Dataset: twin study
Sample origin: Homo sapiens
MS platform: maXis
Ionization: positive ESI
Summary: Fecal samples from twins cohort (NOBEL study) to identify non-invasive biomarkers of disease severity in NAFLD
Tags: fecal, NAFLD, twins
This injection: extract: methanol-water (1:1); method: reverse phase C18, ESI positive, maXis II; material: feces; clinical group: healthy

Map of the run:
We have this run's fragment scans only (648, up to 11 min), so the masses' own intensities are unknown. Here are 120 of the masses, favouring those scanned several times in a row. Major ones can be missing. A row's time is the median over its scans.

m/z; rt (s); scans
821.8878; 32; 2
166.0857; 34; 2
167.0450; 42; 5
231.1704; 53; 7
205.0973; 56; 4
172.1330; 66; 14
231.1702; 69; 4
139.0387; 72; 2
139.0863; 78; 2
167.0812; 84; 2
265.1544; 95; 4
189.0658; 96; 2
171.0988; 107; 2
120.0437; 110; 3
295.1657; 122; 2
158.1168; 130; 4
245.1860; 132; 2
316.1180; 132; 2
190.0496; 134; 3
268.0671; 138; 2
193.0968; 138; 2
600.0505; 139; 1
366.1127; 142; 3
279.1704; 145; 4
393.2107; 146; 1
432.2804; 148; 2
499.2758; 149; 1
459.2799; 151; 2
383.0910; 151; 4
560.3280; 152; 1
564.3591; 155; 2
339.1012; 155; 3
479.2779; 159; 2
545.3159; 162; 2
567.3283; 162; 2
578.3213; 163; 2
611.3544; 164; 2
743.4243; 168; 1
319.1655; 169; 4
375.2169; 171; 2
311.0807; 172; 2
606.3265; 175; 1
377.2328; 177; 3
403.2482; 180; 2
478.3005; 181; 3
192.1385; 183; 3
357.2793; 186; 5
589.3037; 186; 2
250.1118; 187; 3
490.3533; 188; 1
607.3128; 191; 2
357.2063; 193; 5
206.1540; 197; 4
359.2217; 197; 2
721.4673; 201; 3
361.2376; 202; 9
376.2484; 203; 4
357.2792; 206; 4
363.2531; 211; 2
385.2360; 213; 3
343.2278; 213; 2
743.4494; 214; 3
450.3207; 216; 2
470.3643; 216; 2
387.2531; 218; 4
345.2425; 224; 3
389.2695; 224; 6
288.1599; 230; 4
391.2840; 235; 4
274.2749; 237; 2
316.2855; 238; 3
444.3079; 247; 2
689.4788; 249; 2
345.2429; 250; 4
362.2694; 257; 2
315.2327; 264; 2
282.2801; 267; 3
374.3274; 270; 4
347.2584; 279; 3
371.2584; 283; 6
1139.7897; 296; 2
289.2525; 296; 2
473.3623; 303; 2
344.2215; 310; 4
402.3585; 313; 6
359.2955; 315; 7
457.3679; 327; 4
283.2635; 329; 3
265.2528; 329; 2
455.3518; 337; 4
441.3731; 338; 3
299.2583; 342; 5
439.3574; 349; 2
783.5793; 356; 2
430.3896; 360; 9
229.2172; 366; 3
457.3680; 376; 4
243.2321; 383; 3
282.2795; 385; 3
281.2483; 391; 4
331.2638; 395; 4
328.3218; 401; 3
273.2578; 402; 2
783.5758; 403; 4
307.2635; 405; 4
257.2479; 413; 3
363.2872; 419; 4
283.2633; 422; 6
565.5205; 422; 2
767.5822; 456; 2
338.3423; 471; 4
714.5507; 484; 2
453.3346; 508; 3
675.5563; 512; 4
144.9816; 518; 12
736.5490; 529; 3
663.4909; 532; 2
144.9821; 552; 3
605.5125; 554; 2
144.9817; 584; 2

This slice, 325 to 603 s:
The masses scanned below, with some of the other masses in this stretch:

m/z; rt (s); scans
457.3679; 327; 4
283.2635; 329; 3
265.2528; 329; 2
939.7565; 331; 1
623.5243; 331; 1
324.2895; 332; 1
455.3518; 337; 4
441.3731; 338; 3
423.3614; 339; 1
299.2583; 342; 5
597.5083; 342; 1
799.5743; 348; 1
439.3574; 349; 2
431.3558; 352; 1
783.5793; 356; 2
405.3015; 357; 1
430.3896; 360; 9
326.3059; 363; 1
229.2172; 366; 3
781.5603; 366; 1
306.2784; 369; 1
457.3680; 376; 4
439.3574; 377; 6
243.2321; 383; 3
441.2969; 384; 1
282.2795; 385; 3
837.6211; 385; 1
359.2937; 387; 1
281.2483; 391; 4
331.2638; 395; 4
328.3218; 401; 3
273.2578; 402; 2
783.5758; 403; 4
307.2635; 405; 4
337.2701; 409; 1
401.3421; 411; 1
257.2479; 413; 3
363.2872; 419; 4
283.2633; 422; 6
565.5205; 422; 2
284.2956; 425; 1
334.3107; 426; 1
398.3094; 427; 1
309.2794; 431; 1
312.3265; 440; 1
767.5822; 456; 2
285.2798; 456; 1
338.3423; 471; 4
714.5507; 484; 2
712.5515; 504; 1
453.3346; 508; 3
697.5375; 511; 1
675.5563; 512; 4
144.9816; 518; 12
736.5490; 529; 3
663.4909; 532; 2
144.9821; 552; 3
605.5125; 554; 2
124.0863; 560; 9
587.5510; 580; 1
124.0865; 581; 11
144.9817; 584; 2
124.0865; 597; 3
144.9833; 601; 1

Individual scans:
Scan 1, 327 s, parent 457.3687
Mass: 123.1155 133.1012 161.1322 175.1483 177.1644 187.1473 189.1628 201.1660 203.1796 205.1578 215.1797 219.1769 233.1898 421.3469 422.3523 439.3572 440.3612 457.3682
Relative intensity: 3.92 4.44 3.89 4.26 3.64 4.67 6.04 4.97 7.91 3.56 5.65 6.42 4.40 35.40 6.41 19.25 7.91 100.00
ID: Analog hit: a known compound | CC(CCC(=O)O)C1CCC2C3CC(=O)C4CC(O)CCC4(C)C3CCC12C | [M+H-H2O]+ | delta +84.0939 | +C6H12. 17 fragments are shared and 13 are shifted. That gives C30H49O3+. The formula is firmer than the structure.
Peaks:
133.1012 = C10H13+
161.1322 = C12H17+
175.1483 = C13H19+
187.1473 = C14H19+
189.1628 = C14H21+
203.1796 = C15H23+
215.1797 = C16H23+
421.3469 = C30H45O+ loss of 2 H2O
439.3572 = C30H47O2+ loss of H2O
457.3682 = precursor

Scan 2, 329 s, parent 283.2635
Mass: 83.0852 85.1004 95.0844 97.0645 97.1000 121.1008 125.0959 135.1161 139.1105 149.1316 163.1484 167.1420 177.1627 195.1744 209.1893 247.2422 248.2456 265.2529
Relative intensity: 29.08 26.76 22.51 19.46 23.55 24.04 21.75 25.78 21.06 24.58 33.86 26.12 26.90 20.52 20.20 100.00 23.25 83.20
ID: Composition C18H35O2+; not identified further. Estimated probability 1.00.
Peaks:
83.0852 = C6H11+
85.1004 = C6H13+
95.0844 = C7H11+
97.0645 = C6H9O+
97.1000 = C7H13+
121.1008 = C9H13+
125.0959 = C8H13O+
135.1161 = C10H15+
139.1105 = C9H15O+
149.1316 = C11H17+
167.1420 = C11H19O+
195.1744 = C13H23O+ loss of C5H12O
209.1893 = C14H25O+ loss of C4H10O
247.2422 = C18H31+ loss of 2 H2O
265.2529 = C18H33O+ loss of H2O

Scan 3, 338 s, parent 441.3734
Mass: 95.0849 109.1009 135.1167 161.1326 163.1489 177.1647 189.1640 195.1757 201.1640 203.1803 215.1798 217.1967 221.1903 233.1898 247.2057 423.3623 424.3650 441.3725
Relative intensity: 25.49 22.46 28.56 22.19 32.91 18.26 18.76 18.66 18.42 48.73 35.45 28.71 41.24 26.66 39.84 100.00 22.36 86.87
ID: Composition C30H49O2+; not identified further. Estimated probability 1.00. Class: Prenol lipids.
Peaks:
95.0849 = C7H11+
109.1009 = C8H13+
135.1167 = C10H15+
161.1326 = C12H17+
189.1640 = C14H21+
201.1640 = C15H21+
215.1798 = C16H23+
221.1903 = C15H25O+
233.1898 = C16H25O+
247.2057 = C17H27O+
423.3623 = C30H47O+ loss of H2O
441.3725 = precursor

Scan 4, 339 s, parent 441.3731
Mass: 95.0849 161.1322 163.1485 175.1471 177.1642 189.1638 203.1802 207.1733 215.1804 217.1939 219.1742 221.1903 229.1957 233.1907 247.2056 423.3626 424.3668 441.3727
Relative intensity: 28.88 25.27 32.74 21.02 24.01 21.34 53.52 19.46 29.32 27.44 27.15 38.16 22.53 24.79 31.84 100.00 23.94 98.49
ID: Composition C30H49O2+; not identified further. Estimated probability 1.00.
Peaks:
95.0849 = C7H11+
161.1322 = C12H17+
163.1485 = C12H19+
175.1471 = C13H19+
177.1642 = C13H21+
189.1638 = C14H21+
207.1733 = C14H23O+
217.1939 = C16H25+
219.1742 = C15H23O+
221.1903 = C15H25O+
229.1957 = C17H25+
233.1907 = C16H25O+
247.2056 = C17H27O+
423.3626 = C30H47O+ loss of H2O
441.3727 = precursor

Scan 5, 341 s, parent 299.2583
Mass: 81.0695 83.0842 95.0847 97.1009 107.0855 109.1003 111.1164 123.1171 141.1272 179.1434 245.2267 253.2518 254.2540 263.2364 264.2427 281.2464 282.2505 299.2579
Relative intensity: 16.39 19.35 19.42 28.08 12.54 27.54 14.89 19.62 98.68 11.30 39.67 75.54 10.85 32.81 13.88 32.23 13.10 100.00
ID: Composition C18H35O3+; not identified further. Estimated probability 1.00. Class: Fatty Acyls.
Peaks:
81.0695 = C6H9+
95.0847 = C7H11+
97.1009 = C7H13+
107.0855 = C8H11+
109.1003 = C8H13+
111.1164 = C8H15+
123.1171 = C9H15+
141.1272 = C9H17O+
245.2267 = C18H29+ loss of 3 H2O
253.2518 = C17H33O+ loss of CH2O2
263.2364 = C18H31O+ loss of 2 H2O
281.2464 = C18H33O2+ loss of H2O
299.2579 = precursor

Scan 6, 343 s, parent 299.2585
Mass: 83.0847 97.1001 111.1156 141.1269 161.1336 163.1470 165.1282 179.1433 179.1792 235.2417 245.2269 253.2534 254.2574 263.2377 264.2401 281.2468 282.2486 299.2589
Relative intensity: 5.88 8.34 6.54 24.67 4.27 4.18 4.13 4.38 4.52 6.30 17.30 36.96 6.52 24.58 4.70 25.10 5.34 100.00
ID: Composition C18H35O3+; not identified further. Estimated probability 1.00. Class: Fatty Acyls.
Peaks:
83.0847 = C6H11+
97.1001 = C7H13+
111.1156 = C8H15+
141.1269 = C9H17O+
163.1470 = C12H19+
179.1792 = C13H23+
235.2417 = C17H31+ loss of CH2O2 + H2O
245.2269 = C18H29+ loss of 3 H2O
253.2534 = C17H33O+ loss of CH2O2
263.2377 = C18H31O+ loss of 2 H2O
281.2468 = C18H33O2+ loss of H2O
299.2589 = precursor

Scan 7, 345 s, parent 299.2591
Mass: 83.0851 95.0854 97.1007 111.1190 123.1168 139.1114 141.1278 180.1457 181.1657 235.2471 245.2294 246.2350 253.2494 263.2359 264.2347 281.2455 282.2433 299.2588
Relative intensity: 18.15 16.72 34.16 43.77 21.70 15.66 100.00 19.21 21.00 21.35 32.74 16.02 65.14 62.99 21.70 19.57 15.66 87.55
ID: Composition C18H35O3+; not identified further. Estimated probability 0.97.
Peaks:
83.0851 = C6H11+
95.0854 = C7H11+
97.1007 = C7H13+
123.1168 = C9H15+
139.1114 = C9H15O+
141.1278 = C9H17O+
263.2359 = C18H31O+ loss of 2 H2O
281.2455 = C18H33O2+ loss of H2O
299.2588 = precursor

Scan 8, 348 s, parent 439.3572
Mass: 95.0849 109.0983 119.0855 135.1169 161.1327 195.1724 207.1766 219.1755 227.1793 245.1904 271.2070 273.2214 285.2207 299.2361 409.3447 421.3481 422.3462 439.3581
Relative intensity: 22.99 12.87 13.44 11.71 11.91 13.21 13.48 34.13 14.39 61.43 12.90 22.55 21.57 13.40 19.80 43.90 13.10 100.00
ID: Composition C30H47O2+; not identified further. Estimated probability 1.00.
Peaks:
95.0849 = C7H11+
119.0855 = C9H11+
135.1169 = C10H15+
161.1327 = C12H17+
227.1793 = C17H23+
245.1904 = C17H25O+
273.2214 = C19H29O+
285.2207 = C20H29O+
299.2361 = C21H31O+
409.3447 = C29H45O+ loss of CH2O
439.3581 = precursor

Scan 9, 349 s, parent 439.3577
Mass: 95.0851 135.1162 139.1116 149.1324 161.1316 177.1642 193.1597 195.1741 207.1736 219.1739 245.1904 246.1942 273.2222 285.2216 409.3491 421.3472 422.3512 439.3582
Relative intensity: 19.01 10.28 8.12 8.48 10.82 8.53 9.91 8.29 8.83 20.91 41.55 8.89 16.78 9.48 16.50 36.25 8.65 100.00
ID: Composition C30H47O2+; not identified further. Estimated probability 1.00.
Peaks:
95.0851 = C7H11+
135.1162 = C10H15+
139.1116 = C9H15O+
149.1324 = C11H17+
161.1316 = C12H17+
177.1642 = C13H21+
195.1741 = C13H23O+
207.1736 = C14H23O+
219.1739 = C15H23O+
245.1904 = C17H25O+
273.2222 = C19H29O+
285.2216 = C20H29O+
421.3472 = C30H45O+ loss of H2O
439.3582 = precursor

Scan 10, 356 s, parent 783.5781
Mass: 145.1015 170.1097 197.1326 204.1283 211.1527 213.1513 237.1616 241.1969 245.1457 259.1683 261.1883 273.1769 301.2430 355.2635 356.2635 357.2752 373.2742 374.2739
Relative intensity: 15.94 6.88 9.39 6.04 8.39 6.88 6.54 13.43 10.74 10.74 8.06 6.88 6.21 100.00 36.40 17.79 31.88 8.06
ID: Tentatively CC(CCC(=O)O)C1CCC2C3C(O)CC4CC(OC(=O)CCC(C)C5CCC6C7C(O)CC8CC(O)CCC8(C)C7CC(O)C56C)CCC4(C)C3CCC12C or a related isomer (C48H78O8, [M+H]+). A better scan would help confirm this. Estimated probability 0.51.
Peaks:
145.1015 = C11H13+
197.1326 = C15H17+
237.1616 = C18H21+
259.1683 = C17H23O2+
355.2635 = C24H35O2+
373.2742 = C24H37O3+
Possible structures for C48H78O8 [M+H]+ (probability):
CC(CCC(=O)O)C1CCC2C3C(O)CC4CC(OC(=O)CCC(C)C5CCC6C7C(O)CC8CC(O)CCC8(C)C7CC(O)C56C)CCC4(C)C3CCC12C: 0.31
CC(CCC(=O)OC1CCC2(C)C(C1)CC(O)C1C2CC(O)C2(C)C(C(C)CCC(=O)O)CCC12)C1CCC2C3CCC4CC(O)CCC4(C)C3CC(O)C12C: 0.08
CC(CCC(=O)OC1CCC2(C)C(C1)CC(O)C1C2CC(O)C2(C)C(C(C)CCC(=O)O)CCC12)C1CCC2C3C(O)CC4CC(O)CCC4(C)C3CCC12C: 0.05
other: 0.56

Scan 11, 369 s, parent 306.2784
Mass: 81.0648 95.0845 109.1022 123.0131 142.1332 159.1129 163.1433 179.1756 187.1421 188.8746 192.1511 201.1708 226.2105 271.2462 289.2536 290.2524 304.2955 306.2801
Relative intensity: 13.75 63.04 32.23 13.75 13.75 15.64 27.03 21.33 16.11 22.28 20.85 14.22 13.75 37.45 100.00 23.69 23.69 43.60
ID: Composition C20H36NO+; not identified further. Much of the strong signal is not assigned to this ion.

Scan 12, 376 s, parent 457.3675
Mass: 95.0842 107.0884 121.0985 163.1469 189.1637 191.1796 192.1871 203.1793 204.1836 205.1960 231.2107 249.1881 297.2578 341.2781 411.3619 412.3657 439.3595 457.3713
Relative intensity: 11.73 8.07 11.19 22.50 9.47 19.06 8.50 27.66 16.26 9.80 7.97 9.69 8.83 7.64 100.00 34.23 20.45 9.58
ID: C30H49O3+; most likely C30H48O3 as [M+H]+. No structure assigned. Estimated probability 0.95. Class: Prenol lipids.
Peaks:
95.0842 = C7H11+
163.1469 = C12H19+
189.1637 = C14H21+
191.1796 = C14H23+
203.1793 = C15H23+
231.2107 = C17H27+
297.2578 = C22H33+
411.3619 = C29H47O+ loss of CH2O2
457.3713 = precursor
Possible structures for C30H48O3 [M+H]+ (probability):
Oleanolic acid, CC1(C)CCC2(C(=O)O)CCC3(C)C(=CCC4C5(C)CCC(O)C(C)(C)C5CCC43C)C2C1: 0.14
Ursolic acid, CC1CCC2(C(=O)O)CCC3(C)C(=CCC4C5(C)CCC(O)C(C)(C)C5CCC43C)C2C1C: 0.06
28-oxoallobetulin, CC1(C)CCC23CCC4(C)C(CCC5C6(C)CCC(O)C(C)(C)C6CCC54C)C2C1OC3=O: 0.04
other: 0.76

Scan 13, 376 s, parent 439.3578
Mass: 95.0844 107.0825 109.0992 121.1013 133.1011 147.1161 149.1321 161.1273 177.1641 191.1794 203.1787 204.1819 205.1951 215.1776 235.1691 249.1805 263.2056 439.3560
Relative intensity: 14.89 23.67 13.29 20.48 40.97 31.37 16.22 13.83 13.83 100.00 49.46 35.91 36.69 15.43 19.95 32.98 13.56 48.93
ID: Appears at about the same time as scan 12, and together they fit one molecule, C30H48O3, as [M+H]+ there and [M+H-H2O]+ here. So this ion is probably C30H47O2+.
Peaks:
95.0844 = C7H11+
121.1013 = C9H13+
133.1011 = C10H13+
147.1161 = C11H15+
149.1321 = C11H17+
177.1641 = C13H21+
191.1794 = C14H23+
203.1787 = C15H23+
205.1951 = C15H25+
215.1776 = C16H23+
235.1691 = C15H23O2+
439.3560 = precursor

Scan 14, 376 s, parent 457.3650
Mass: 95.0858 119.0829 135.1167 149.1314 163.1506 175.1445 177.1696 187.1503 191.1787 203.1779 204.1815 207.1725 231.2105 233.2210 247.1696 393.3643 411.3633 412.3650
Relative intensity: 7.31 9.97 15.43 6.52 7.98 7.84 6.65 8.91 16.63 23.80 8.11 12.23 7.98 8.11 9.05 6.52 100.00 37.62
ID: C30H49O3+; most likely C30H48O3 as [M+H]+. No structure assigned. Estimated probability 0.93.
Peaks:
95.0858 = C7H11+
135.1167 = C10H15+
149.1314 = C11H17+
191.1787 = C14H23+
203.1779 = C15H23+
207.1725 = C14H23O+
231.2105 = C17H27+
247.1696 = C16H23O2+
411.3633 = C29H47O+ loss of CH2O2
Possible structures for C30H48O3 [M+H]+ (probability):
Oleanolic acid, CC1(C)CCC2(C(=O)O)CCC3(C)C(=CCC4C5(C)CCC(O)C(C)(C)C5CCC43C)C2C1: 0.13
Ursolic acid, CC1CCC2(C(=O)O)CCC3(C)C(=CCC4C5(C)CCC(O)C(C)(C)C5CCC43C)C2C1C: 0.06
28-oxoallobetulin, CC1(C)CCC23CCC4(C)C(CCC5C6(C)CCC(O)C(C)(C)C6CCC54C)C2C1OC3=O: 0.04
other: 0.77

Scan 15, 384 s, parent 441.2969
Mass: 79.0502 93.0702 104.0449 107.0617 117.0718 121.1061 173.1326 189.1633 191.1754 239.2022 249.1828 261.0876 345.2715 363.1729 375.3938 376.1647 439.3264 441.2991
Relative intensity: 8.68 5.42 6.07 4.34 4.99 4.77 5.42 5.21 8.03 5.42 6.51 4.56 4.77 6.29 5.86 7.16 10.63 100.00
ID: Low-mass fragments fit 173.1326 C13H17+, 93.0702 C7H9+.

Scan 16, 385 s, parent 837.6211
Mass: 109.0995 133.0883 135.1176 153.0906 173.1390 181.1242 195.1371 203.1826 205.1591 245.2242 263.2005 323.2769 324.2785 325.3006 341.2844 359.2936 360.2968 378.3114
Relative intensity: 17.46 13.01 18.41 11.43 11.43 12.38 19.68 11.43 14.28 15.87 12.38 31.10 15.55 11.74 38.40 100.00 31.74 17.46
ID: Tentative composition C52H85O8+. Estimated probability 0.51.
Peaks:
153.0906 = C9H13O2+
195.1371 = C12H19O2+
205.1591 = C14H21O+
245.2242 = C18H29+
263.2005 = C17H27O2+
341.2844 = C24H37O+
359.2936 = C24H39O2+
378.3114 = C24H42O3+•

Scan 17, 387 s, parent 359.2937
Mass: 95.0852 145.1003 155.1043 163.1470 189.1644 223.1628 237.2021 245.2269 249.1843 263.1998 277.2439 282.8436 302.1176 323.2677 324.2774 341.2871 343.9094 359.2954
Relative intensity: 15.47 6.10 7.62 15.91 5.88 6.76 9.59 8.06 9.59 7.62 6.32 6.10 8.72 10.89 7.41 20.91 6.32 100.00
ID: Tentative composition C24H39O2+.

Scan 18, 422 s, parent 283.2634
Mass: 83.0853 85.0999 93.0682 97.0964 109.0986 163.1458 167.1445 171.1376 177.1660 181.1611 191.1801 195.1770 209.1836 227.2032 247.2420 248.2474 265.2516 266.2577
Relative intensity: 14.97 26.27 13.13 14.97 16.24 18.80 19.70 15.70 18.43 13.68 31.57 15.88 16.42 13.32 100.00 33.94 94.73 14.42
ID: Composition C18H35O2+; not identified further. Estimated probability 1.00.
Peaks:
83.0853 = C6H11+
85.0999 = C6H13+
171.1376 = C10H19O2+
247.2420 = C18H31+ loss of 2 H2O
265.2516 = C18H33O+ loss of H2O

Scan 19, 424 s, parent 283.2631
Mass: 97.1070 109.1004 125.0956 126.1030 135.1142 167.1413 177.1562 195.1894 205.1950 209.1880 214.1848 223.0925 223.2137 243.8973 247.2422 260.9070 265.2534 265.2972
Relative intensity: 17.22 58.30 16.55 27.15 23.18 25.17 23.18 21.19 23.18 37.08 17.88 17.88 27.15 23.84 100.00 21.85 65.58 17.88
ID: Composition C18H35O2+; not identified further. Estimated probability 1.00. Class: Lactones.
Peaks:
109.1004 = C8H13+
125.0956 = C8H13O+
205.1950 = C15H25+
209.1880 = C14H25O+ loss of C4H10O
247.2422 = C18H31+ loss of 2 H2O
265.2534 = C18H33O+ loss of H2O
Possible structures for C18H34O2 [M+H]+ (probability):
5-tetradecyloxolan-2-one, CCCCCCCCCCCCCCC1CCC(=O)O1: 0.17
6-tridecyloxan-2-one, CCCCCCCCCCCCCC1CCCC(=O)O1: 0.09
13-hexyl-oxacyclotridecan-2-one, CCCCCCC1CCCCCCCCCCC(=O)O1: 0.05
other: 0.69

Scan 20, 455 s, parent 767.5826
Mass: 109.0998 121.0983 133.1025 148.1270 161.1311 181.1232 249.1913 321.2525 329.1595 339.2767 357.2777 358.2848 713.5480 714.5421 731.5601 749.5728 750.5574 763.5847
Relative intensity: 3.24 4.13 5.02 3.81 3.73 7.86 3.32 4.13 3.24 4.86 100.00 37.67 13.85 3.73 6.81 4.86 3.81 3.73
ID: Level 3: C48H78O7 | [M+H]+ | CC(CCC(=O)OC(=O)CCC(C)C1CCC2C3C(O)CC4CC(O)CCC4(C)C3CCC12C)C1CCC2C3C(O)CC4CC(O)CCC4(C)C3CCC12C or isomer.
Peaks:
357.2777 = C24H37O2+
358.2848 = C24H38O2+•
713.5480 = C48H73O4+ loss of 3 H2O
731.5601 = C48H75O5+ loss of 2 H2O
749.5728 = C48H77O6+ loss of H2O

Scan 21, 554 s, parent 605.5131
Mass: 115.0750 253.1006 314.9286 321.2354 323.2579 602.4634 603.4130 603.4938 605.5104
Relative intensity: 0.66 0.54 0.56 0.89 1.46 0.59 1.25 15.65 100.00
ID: Tentative composition C36H70NaO5+. This ion alone may not settle the call.

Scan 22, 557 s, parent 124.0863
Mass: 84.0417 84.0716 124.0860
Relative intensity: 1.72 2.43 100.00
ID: Composition C6H10N3+; not identified further. A better scan would help confirm this.

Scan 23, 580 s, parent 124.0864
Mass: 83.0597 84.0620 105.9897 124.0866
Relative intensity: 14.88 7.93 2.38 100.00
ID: Composition C6H10N3+; not identified further. Estimated probability 0.98.
Peaks:
83.0597 = C4H7N2+ loss of C2H3N
124.0866 = precursor

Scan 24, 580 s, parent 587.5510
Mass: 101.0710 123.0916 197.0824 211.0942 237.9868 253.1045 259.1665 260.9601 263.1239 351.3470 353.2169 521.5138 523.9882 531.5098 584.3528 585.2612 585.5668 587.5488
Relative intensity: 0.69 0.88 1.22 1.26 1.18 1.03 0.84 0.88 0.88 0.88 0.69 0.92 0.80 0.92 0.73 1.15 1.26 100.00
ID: Tentative composition C36H72N2NaO2+. This ion alone may not settle the call.

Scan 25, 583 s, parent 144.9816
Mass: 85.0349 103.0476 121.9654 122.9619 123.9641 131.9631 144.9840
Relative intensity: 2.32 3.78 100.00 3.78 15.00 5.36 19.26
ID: Likely inorganic or metal-containing ion. Estimated probability 0.80.

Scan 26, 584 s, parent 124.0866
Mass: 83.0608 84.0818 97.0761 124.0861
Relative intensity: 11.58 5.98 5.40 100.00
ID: Composition C6H10N3+; not identified further. Estimated probability 1.00.
Peaks:
83.0608 = C4H7N2+ loss of C2H3N
97.0761 = C5H9N2+ loss of HCN
124.0861 = precursor

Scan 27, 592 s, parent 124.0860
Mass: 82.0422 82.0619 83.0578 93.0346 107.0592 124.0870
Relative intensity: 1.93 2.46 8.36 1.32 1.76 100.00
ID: Tentative composition C6H10N3+.

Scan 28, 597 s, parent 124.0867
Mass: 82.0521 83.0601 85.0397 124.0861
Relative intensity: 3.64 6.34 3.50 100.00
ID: Composition C6H10N3+; not identified further. Estimated probability 1.00.
Peaks:
83.0601 = C4H7N2+ loss of C2H3N
124.0861 = precursor

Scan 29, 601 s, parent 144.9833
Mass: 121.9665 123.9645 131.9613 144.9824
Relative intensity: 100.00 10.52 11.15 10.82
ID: Tentative composition C5H2N2NaS+. The call may need more than this one scan. Much of the strong signal is not assigned to this ion.

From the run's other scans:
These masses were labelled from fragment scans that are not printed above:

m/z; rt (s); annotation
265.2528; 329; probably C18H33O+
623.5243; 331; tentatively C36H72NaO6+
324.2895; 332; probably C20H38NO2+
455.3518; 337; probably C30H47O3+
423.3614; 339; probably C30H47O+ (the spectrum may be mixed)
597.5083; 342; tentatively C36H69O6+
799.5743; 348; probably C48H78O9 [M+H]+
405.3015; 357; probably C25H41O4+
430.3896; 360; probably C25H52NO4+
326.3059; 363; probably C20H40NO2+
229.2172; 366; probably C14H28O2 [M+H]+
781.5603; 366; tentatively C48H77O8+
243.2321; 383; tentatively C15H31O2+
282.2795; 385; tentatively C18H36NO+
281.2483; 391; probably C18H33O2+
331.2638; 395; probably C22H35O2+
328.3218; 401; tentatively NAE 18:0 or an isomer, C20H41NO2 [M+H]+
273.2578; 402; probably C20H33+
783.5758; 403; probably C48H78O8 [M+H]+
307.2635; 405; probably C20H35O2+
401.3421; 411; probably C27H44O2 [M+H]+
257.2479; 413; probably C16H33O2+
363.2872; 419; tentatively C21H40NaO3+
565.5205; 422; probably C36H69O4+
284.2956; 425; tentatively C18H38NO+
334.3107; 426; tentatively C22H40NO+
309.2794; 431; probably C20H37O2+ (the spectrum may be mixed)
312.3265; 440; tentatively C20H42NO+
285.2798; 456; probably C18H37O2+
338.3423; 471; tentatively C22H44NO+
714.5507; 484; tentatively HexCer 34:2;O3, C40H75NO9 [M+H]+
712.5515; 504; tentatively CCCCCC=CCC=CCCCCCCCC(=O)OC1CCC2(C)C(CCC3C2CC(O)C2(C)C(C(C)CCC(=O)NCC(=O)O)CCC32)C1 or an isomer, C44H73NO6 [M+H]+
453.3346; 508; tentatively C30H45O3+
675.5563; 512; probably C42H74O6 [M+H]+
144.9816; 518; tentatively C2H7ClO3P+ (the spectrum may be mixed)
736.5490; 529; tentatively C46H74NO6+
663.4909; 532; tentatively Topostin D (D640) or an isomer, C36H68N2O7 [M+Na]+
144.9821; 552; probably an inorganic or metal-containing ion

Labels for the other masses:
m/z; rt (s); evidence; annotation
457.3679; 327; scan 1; C30H49O3+
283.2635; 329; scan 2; C18H35O2+
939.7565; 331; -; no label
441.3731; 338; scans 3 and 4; C30H49O2+
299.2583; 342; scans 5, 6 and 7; C18H35O3+
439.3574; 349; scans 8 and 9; C30H47O2+
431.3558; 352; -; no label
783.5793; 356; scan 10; tentatively CC(CCC(=O)O)C1CCC2C3C(O)CC4CC(OC(=O)CCC(C)C5CCC6C7C(O)CC8CC(O)CCC8(C)C7CC(O)C56C)CCC4(C)C3CCC12C or an isomer, C48H78O8 [M+H]+
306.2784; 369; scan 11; probably C20H36NO+ (the spectrum may be mixed)
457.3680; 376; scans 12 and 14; probably C30H48O3 [M+H]+
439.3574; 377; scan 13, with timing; probably [M+H-H2O]+ of the molecule that gives 457.3680 (C30H48O3)
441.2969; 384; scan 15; no label
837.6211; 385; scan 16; tentatively C52H85O8+
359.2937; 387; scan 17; tentatively C24H39O2+
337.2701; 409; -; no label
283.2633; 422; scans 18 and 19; C18H35O2+
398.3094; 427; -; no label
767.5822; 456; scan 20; tentatively CC(CCC(=O)OC(=O)CCC(C)C1CCC2C3C(O)CC4CC(O)CCC4(C)C3CCC12C)C1CCC2C3C(O)CC4CC(O)CCC4(C)C3CCC12C or an isomer, C48H78O7 [M+H]+
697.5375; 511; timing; probably [M+Na]+ of the molecule that gives 675.5563 (C42H74O6)
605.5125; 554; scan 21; tentatively C36H70NaO5+
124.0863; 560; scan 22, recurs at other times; probably C6H10N3+ (perhaps background, or a peak's tail)
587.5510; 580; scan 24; tentatively C36H72N2NaO2+
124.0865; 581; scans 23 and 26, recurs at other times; C6H10N3+ (perhaps background, or a peak's tail)
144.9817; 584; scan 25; probably an inorganic or metal-containing ion
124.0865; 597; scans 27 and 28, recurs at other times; tentatively C6H10N3+ (perhaps background, or a peak's tail)
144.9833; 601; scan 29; tentatively C5H2N2NaS+ (the spectrum may be mixed)

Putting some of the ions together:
- At 376 s, 2 masses probably come from one molecule, C30H48O3: 457.3680 [M+H]+ and 439.3574 [M+H-H2O]+.
- At 512 s, 2 masses probably come from one molecule, C42H74O6: 675.5563 [M+H]+ and 697.5375 [M+Na]+.